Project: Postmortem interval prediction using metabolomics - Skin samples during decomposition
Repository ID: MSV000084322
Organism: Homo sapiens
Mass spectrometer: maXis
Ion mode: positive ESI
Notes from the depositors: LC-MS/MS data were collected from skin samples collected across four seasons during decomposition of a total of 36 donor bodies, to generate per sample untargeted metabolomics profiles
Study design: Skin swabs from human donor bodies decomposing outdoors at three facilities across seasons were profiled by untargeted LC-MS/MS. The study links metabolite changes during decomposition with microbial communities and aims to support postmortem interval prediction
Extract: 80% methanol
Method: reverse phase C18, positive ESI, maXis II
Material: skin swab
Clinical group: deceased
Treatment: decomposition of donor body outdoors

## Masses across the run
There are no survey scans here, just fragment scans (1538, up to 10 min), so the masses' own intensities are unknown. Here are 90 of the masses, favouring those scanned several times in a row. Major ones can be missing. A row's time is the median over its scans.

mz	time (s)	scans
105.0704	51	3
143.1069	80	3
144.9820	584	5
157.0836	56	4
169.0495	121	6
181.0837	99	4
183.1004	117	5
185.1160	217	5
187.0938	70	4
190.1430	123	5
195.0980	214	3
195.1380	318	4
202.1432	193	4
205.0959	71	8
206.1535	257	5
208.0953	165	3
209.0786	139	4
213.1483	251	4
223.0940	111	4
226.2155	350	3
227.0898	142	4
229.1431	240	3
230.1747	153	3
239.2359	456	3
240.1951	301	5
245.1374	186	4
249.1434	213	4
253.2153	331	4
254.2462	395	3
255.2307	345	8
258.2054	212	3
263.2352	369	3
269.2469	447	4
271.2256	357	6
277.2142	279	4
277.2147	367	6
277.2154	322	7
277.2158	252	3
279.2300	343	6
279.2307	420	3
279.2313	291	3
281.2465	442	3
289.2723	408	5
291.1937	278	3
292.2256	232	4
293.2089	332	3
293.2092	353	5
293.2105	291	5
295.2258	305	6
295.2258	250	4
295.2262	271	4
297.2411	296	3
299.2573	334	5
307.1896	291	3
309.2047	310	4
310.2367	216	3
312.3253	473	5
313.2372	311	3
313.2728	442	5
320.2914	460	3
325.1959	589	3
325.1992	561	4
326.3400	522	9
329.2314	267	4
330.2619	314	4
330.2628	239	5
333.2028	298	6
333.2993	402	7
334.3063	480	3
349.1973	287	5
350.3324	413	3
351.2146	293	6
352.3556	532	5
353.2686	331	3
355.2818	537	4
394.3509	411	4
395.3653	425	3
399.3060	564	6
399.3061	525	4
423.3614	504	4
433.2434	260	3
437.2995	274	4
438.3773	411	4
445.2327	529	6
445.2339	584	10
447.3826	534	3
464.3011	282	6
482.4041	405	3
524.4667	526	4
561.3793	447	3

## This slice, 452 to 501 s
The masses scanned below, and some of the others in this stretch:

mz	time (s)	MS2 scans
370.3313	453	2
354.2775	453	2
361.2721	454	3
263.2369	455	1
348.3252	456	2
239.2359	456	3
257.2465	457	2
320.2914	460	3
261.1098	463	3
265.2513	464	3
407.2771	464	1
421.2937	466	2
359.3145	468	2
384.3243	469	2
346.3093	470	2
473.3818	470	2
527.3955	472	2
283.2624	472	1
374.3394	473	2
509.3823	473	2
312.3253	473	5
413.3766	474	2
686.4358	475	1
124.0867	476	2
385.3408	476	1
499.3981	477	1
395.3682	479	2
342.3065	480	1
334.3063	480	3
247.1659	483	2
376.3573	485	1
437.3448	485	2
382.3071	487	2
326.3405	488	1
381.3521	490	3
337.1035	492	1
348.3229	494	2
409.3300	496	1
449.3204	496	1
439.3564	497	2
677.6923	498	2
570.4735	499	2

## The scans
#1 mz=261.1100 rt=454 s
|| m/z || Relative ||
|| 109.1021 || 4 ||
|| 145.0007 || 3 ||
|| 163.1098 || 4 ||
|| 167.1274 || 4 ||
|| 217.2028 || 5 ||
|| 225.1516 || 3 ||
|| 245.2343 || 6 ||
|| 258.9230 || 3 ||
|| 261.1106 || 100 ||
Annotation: Composition C13H18NaO4+; not identified further. Another ion of the same compound would help confirm this.

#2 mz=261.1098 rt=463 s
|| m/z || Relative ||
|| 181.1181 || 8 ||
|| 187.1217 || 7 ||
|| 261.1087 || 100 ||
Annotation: Composition C13H18NaO4+; not identified further. Another ion of the same compound would help confirm this.

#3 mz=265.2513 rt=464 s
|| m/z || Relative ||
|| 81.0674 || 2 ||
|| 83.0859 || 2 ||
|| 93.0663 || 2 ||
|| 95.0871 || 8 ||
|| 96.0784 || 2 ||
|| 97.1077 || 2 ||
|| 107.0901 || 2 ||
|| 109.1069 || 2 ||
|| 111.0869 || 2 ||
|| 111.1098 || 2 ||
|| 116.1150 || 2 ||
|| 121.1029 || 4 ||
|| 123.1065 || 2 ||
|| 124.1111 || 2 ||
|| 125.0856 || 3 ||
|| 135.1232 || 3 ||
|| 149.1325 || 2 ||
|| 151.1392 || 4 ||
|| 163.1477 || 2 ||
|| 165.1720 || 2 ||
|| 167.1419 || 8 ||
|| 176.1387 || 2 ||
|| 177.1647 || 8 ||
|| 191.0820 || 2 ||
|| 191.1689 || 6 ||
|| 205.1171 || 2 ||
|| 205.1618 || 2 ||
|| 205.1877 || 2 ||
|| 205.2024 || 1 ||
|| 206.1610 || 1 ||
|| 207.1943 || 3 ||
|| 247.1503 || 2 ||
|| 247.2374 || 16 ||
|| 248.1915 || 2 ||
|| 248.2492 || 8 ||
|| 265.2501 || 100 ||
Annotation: Best ion formula, uncertain: C18H33O+.

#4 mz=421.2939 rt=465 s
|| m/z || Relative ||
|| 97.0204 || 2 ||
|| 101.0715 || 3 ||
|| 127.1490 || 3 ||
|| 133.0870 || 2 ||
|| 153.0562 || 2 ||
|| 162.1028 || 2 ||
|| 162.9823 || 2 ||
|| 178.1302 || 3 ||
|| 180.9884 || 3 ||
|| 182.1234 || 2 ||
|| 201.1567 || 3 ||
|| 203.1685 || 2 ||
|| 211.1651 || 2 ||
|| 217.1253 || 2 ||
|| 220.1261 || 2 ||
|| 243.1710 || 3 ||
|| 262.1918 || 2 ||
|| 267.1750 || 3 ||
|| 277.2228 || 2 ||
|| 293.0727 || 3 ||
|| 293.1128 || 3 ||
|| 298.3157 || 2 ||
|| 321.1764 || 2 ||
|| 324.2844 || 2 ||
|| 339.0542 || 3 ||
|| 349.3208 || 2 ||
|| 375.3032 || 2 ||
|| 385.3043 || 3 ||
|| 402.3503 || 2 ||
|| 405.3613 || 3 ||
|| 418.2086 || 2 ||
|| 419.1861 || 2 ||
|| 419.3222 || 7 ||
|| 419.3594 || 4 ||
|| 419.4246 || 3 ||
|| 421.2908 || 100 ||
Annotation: Best ion formula, uncertain: C23H42NaO5+. Another ion of the same compound would help confirm this.

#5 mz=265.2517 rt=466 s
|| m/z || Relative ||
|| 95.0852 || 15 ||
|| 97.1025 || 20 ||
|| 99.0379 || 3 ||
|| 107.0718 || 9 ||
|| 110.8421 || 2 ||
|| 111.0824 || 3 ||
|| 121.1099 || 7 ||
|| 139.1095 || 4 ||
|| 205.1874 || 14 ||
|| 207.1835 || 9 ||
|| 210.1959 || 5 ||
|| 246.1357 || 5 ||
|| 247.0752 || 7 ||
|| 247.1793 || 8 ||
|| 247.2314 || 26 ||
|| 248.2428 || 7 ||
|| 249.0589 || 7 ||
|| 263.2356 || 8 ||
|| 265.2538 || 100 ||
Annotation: Composition C18H33O+; not identified further. A better scan would help confirm this.

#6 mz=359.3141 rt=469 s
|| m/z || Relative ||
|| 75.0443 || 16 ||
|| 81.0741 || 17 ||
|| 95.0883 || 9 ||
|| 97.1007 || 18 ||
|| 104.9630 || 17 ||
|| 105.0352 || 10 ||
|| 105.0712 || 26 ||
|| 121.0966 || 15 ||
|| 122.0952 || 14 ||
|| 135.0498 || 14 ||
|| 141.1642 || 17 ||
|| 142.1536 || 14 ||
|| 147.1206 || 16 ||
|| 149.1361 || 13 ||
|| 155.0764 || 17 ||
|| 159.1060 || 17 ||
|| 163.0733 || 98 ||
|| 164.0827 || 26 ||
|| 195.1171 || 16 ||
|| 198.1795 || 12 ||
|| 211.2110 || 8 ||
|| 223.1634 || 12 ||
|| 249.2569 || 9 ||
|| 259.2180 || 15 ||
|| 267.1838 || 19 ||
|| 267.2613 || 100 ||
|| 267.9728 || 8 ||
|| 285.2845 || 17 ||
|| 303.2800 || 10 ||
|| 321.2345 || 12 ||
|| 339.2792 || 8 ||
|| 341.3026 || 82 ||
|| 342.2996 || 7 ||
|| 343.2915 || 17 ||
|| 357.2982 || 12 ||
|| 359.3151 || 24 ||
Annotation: Composition C21H43O4+; not identified further. A better scan would help confirm this. Much of the strong signal is not assigned to this ion.

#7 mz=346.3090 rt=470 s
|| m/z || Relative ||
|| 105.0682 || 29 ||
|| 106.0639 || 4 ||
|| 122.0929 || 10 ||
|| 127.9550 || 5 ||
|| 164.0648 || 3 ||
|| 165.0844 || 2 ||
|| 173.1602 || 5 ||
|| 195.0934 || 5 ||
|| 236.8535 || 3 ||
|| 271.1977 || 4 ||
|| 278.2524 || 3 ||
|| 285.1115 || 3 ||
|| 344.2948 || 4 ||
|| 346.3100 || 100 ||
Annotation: Likely N-(2-phenylethyl)pentadecanamide, CCCCCCCCCCCCCCC(=O)NCCc1ccccc1 or a close isomer (C23H39NO, [M+H]+).

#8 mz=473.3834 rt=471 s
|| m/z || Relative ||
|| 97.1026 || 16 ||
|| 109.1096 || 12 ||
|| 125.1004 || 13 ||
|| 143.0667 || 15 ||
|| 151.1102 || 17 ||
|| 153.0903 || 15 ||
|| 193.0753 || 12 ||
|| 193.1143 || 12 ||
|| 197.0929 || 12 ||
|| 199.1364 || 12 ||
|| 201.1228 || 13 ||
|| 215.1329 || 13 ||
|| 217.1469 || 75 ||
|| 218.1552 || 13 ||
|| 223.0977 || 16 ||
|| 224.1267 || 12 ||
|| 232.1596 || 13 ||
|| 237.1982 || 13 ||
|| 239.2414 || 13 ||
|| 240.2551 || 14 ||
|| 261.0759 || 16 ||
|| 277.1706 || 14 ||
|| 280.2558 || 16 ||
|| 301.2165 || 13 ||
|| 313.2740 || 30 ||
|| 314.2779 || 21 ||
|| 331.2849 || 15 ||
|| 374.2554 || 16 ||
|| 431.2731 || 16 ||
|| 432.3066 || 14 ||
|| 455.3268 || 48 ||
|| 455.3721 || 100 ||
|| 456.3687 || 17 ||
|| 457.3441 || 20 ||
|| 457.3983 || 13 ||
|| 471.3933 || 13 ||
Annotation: Composition C27H53O6+; not identified further. A better scan would help confirm this. Much of the strong signal is not assigned to this ion.

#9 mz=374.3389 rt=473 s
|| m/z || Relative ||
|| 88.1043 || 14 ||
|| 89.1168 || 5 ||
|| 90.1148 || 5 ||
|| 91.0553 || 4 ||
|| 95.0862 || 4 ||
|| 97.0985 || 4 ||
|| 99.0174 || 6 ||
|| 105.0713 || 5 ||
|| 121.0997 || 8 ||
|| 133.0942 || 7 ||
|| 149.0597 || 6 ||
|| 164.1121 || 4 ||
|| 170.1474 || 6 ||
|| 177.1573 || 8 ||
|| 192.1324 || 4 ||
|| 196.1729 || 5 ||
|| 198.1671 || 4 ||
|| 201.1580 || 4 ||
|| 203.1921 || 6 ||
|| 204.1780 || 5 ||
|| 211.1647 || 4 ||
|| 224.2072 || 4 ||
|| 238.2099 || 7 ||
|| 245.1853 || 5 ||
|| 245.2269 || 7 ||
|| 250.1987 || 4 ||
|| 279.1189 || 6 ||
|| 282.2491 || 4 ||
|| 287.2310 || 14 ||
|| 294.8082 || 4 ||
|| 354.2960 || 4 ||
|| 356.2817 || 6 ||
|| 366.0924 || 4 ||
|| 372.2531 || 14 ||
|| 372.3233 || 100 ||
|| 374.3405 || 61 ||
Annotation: By mass alone: 99.0174 C3H3N2O2+. Tentative formulas, best first: C25H44NO+ 0.18. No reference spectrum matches.

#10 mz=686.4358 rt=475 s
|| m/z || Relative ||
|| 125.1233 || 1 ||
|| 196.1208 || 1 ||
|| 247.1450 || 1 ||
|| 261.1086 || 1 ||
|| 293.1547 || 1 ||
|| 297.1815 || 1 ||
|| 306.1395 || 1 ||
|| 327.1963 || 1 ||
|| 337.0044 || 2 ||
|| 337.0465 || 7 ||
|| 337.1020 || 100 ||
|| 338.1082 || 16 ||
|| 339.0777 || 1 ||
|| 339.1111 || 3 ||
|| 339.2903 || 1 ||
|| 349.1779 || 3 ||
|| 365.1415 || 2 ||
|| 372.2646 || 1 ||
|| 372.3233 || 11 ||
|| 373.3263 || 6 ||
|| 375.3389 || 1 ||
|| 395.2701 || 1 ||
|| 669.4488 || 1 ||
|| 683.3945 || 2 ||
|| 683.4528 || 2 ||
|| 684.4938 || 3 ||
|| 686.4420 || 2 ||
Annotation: Tentative formulas, best first: C36H65NO9P+ 0.11. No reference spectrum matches.

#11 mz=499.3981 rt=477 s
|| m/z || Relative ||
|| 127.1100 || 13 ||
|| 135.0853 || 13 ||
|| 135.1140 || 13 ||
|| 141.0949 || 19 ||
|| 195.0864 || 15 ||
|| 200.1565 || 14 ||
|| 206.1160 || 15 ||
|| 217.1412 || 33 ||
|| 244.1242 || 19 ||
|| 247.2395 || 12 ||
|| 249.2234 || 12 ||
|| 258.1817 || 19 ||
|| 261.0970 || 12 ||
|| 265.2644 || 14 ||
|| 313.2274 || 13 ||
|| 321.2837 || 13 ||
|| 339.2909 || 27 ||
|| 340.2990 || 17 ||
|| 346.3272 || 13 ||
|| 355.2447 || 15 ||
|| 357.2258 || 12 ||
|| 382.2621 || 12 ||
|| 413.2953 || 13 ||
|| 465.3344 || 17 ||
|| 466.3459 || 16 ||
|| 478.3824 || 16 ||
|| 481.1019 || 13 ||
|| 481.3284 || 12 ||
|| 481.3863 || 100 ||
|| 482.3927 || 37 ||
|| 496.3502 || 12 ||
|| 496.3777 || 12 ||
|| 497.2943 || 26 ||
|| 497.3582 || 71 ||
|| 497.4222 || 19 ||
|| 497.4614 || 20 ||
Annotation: Best ion formula, uncertain: C29H55O6+.

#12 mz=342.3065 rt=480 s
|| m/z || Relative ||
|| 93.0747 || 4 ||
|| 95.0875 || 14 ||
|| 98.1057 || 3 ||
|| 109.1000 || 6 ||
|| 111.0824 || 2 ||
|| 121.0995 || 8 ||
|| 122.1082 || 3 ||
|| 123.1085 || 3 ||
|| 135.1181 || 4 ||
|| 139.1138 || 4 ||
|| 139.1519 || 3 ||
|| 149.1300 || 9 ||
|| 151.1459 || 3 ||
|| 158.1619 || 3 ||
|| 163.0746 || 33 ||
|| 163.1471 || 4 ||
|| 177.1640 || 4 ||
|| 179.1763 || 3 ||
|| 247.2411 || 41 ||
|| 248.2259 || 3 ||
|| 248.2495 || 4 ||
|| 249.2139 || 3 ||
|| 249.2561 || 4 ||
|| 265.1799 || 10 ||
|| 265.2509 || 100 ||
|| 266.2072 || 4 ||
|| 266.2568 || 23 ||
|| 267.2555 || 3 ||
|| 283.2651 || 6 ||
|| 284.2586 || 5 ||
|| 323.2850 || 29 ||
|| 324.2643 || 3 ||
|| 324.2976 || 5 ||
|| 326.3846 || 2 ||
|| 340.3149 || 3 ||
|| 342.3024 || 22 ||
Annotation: Best ion formula, uncertain: C21H41O3+. The selected precursor is its M+1 isotope peak. Estimated probability 0.69.

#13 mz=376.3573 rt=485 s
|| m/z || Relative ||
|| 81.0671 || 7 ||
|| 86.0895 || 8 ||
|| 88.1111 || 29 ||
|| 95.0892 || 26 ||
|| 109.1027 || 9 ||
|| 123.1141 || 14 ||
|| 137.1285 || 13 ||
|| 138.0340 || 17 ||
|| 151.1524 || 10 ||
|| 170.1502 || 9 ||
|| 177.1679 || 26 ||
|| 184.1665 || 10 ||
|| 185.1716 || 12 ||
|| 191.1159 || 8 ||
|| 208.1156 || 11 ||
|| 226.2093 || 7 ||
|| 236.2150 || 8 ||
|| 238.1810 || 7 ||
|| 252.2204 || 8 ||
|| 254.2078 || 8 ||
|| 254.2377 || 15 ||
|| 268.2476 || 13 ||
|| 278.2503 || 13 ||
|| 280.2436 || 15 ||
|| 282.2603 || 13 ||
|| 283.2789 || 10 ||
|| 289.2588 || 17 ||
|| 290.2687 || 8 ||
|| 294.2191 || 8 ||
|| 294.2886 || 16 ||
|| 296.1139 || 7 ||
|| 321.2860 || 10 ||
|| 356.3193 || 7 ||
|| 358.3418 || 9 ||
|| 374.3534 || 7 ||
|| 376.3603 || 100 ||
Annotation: By mass alone: 109.1027 C8H13+, 88.1111 C5H14N+. No confident formula. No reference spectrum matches.

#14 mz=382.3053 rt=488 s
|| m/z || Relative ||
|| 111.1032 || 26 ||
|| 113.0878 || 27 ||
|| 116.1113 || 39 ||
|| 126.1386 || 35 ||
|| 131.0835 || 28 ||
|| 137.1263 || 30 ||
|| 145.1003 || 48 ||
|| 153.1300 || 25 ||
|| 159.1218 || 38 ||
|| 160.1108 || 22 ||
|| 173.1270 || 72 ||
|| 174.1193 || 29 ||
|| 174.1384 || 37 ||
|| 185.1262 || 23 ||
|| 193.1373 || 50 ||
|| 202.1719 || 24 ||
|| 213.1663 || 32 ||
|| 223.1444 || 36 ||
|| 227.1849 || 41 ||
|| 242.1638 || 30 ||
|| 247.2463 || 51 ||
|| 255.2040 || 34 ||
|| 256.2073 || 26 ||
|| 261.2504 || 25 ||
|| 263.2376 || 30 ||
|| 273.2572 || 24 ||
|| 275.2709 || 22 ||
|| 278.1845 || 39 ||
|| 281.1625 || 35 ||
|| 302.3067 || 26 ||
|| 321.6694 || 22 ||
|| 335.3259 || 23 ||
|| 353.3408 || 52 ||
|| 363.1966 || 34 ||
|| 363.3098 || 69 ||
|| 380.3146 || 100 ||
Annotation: Composition C24H41NNaO+; not identified further. Another ion of the same compound would help confirm this.

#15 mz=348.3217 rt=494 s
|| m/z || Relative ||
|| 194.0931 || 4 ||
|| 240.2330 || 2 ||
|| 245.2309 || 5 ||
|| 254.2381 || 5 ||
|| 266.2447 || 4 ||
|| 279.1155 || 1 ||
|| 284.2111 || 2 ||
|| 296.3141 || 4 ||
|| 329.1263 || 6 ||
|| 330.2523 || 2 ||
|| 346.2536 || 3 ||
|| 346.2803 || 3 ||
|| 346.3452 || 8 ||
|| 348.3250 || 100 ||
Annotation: Composition C21H43NNaO+; not identified further. Another ion of the same compound would help confirm this.

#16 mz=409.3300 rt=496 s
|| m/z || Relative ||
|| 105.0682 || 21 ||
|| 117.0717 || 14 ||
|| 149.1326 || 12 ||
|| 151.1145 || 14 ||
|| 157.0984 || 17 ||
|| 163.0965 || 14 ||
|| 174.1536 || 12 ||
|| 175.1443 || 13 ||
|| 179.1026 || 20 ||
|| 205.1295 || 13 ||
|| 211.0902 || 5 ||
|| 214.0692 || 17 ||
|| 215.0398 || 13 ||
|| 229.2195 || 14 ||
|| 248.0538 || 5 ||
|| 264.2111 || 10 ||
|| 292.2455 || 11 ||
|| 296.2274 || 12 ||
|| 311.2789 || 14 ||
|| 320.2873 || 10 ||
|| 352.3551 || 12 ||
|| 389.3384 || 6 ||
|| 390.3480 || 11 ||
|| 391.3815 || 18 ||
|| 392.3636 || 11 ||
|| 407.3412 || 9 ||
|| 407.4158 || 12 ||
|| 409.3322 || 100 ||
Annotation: Best ion formula, uncertain: C25H45O4+. Another ion of the same compound would help confirm this.

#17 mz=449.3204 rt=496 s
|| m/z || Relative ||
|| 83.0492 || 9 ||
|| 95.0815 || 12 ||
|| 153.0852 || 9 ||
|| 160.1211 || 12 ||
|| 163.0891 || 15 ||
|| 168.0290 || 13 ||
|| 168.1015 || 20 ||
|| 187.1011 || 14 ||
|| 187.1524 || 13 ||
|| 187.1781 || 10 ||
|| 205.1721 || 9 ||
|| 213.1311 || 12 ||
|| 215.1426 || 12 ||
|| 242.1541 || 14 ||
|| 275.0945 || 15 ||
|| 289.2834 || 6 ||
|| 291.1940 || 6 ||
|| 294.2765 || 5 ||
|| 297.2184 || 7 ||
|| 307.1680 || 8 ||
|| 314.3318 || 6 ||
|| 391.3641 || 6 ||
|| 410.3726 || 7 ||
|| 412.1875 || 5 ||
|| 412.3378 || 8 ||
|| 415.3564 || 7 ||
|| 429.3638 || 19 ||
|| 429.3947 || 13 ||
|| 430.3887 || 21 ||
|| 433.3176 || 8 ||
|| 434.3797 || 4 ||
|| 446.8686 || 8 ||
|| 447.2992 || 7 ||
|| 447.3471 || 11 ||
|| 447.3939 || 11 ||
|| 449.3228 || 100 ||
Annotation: Best ion formula, uncertain: C25H46NaO5+. Another ion of the same compound would help confirm this.

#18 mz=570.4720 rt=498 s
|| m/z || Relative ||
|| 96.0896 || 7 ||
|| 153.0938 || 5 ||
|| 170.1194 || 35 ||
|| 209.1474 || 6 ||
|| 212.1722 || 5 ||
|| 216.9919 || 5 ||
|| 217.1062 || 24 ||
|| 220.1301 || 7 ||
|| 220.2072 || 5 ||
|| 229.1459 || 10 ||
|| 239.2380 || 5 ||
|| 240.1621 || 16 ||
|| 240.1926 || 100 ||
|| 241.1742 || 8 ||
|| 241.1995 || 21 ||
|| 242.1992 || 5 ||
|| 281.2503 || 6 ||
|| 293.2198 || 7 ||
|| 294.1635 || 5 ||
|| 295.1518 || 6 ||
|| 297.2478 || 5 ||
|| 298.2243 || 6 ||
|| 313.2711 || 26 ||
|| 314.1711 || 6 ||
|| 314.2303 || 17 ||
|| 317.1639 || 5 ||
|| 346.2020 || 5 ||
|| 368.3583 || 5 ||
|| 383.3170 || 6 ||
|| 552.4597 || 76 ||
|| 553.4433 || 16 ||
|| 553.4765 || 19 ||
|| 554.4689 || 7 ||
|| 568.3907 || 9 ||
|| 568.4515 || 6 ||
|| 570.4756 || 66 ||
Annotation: Best ion formula, uncertain: C33H64NO6+. Estimated probability 0.82.
Candidates for C33H63NO6 [M+H]+, with the chance of each: CCCCCCCCCCCCCCCC(=O)OC(CO)COC(=O)CCCCCCCCCCCNC(C)=O (0.20) | CCCCCCCCCCCCCCC(=O)OC(CO)COC(=O)CCCCCCCCCCCCNC(C)=O (0.05) | CCCCCCCCCCCCCC(=O)OC(CO)COC(=O)CCCCCCCCCCCCCNC(C)=O (0.03) | other (0.72)
Peaks: 170.1194: C9H16NO2+ | 217.1062: C10H17O5+ | 220.2072: C15H26N+ | 239.2380: C16H31O+ | 240.1621: C13H22NO3+ | 281.2503: C18H33O2+ | 295.1518: C16H23O5+ | 313.2711: C19H37O3+ | 314.2303: C17H32NO4+ | 383.3170: C23H43O4+ (loss of C10H21NO2) | 552.4597: C33H62NO5+ (loss of H2O) | 553.4433: C33H61O6+ (loss of NH3) | 570.4756: C33H64NO6+ (precursor)

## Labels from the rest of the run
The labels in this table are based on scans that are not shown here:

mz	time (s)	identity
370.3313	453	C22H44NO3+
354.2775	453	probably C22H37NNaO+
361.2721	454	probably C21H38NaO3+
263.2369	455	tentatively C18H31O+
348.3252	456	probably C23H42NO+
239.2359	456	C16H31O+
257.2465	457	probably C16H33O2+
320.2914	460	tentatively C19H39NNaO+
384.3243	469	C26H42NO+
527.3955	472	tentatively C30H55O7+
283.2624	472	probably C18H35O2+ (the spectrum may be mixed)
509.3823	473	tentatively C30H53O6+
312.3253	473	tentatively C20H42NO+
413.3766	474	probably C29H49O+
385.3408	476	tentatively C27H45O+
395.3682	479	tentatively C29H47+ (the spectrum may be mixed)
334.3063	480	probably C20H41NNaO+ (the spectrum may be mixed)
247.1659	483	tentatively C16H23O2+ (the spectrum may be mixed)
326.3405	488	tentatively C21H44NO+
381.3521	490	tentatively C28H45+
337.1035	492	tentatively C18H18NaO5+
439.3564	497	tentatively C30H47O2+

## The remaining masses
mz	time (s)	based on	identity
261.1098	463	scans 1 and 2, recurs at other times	probably C13H18NaO4+ (perhaps background, or a peak's tail)
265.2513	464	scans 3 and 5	tentatively C18H33O+
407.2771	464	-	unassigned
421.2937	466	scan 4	tentatively C23H42NaO5+
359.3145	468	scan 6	probably C21H43O4+ (the spectrum may be mixed)
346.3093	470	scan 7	likely N-(2-phenylethyl)pentadecanamide or an isomer, C23H39NO [M+H]+
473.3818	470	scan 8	probably C27H53O6+ (the spectrum may be mixed)
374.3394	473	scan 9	unassigned
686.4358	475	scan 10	unassigned
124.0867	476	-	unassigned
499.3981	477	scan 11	tentatively C29H55O6+
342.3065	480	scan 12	perhaps an isotope peak of C21H41O3+
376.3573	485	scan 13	unassigned
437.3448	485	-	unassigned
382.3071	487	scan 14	probably C24H41NNaO+
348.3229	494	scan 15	probably C21H43NNaO+
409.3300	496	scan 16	tentatively C25H45O4+
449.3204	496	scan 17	tentatively C25H46NaO5+
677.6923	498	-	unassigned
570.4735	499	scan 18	tentatively C33H64NO6+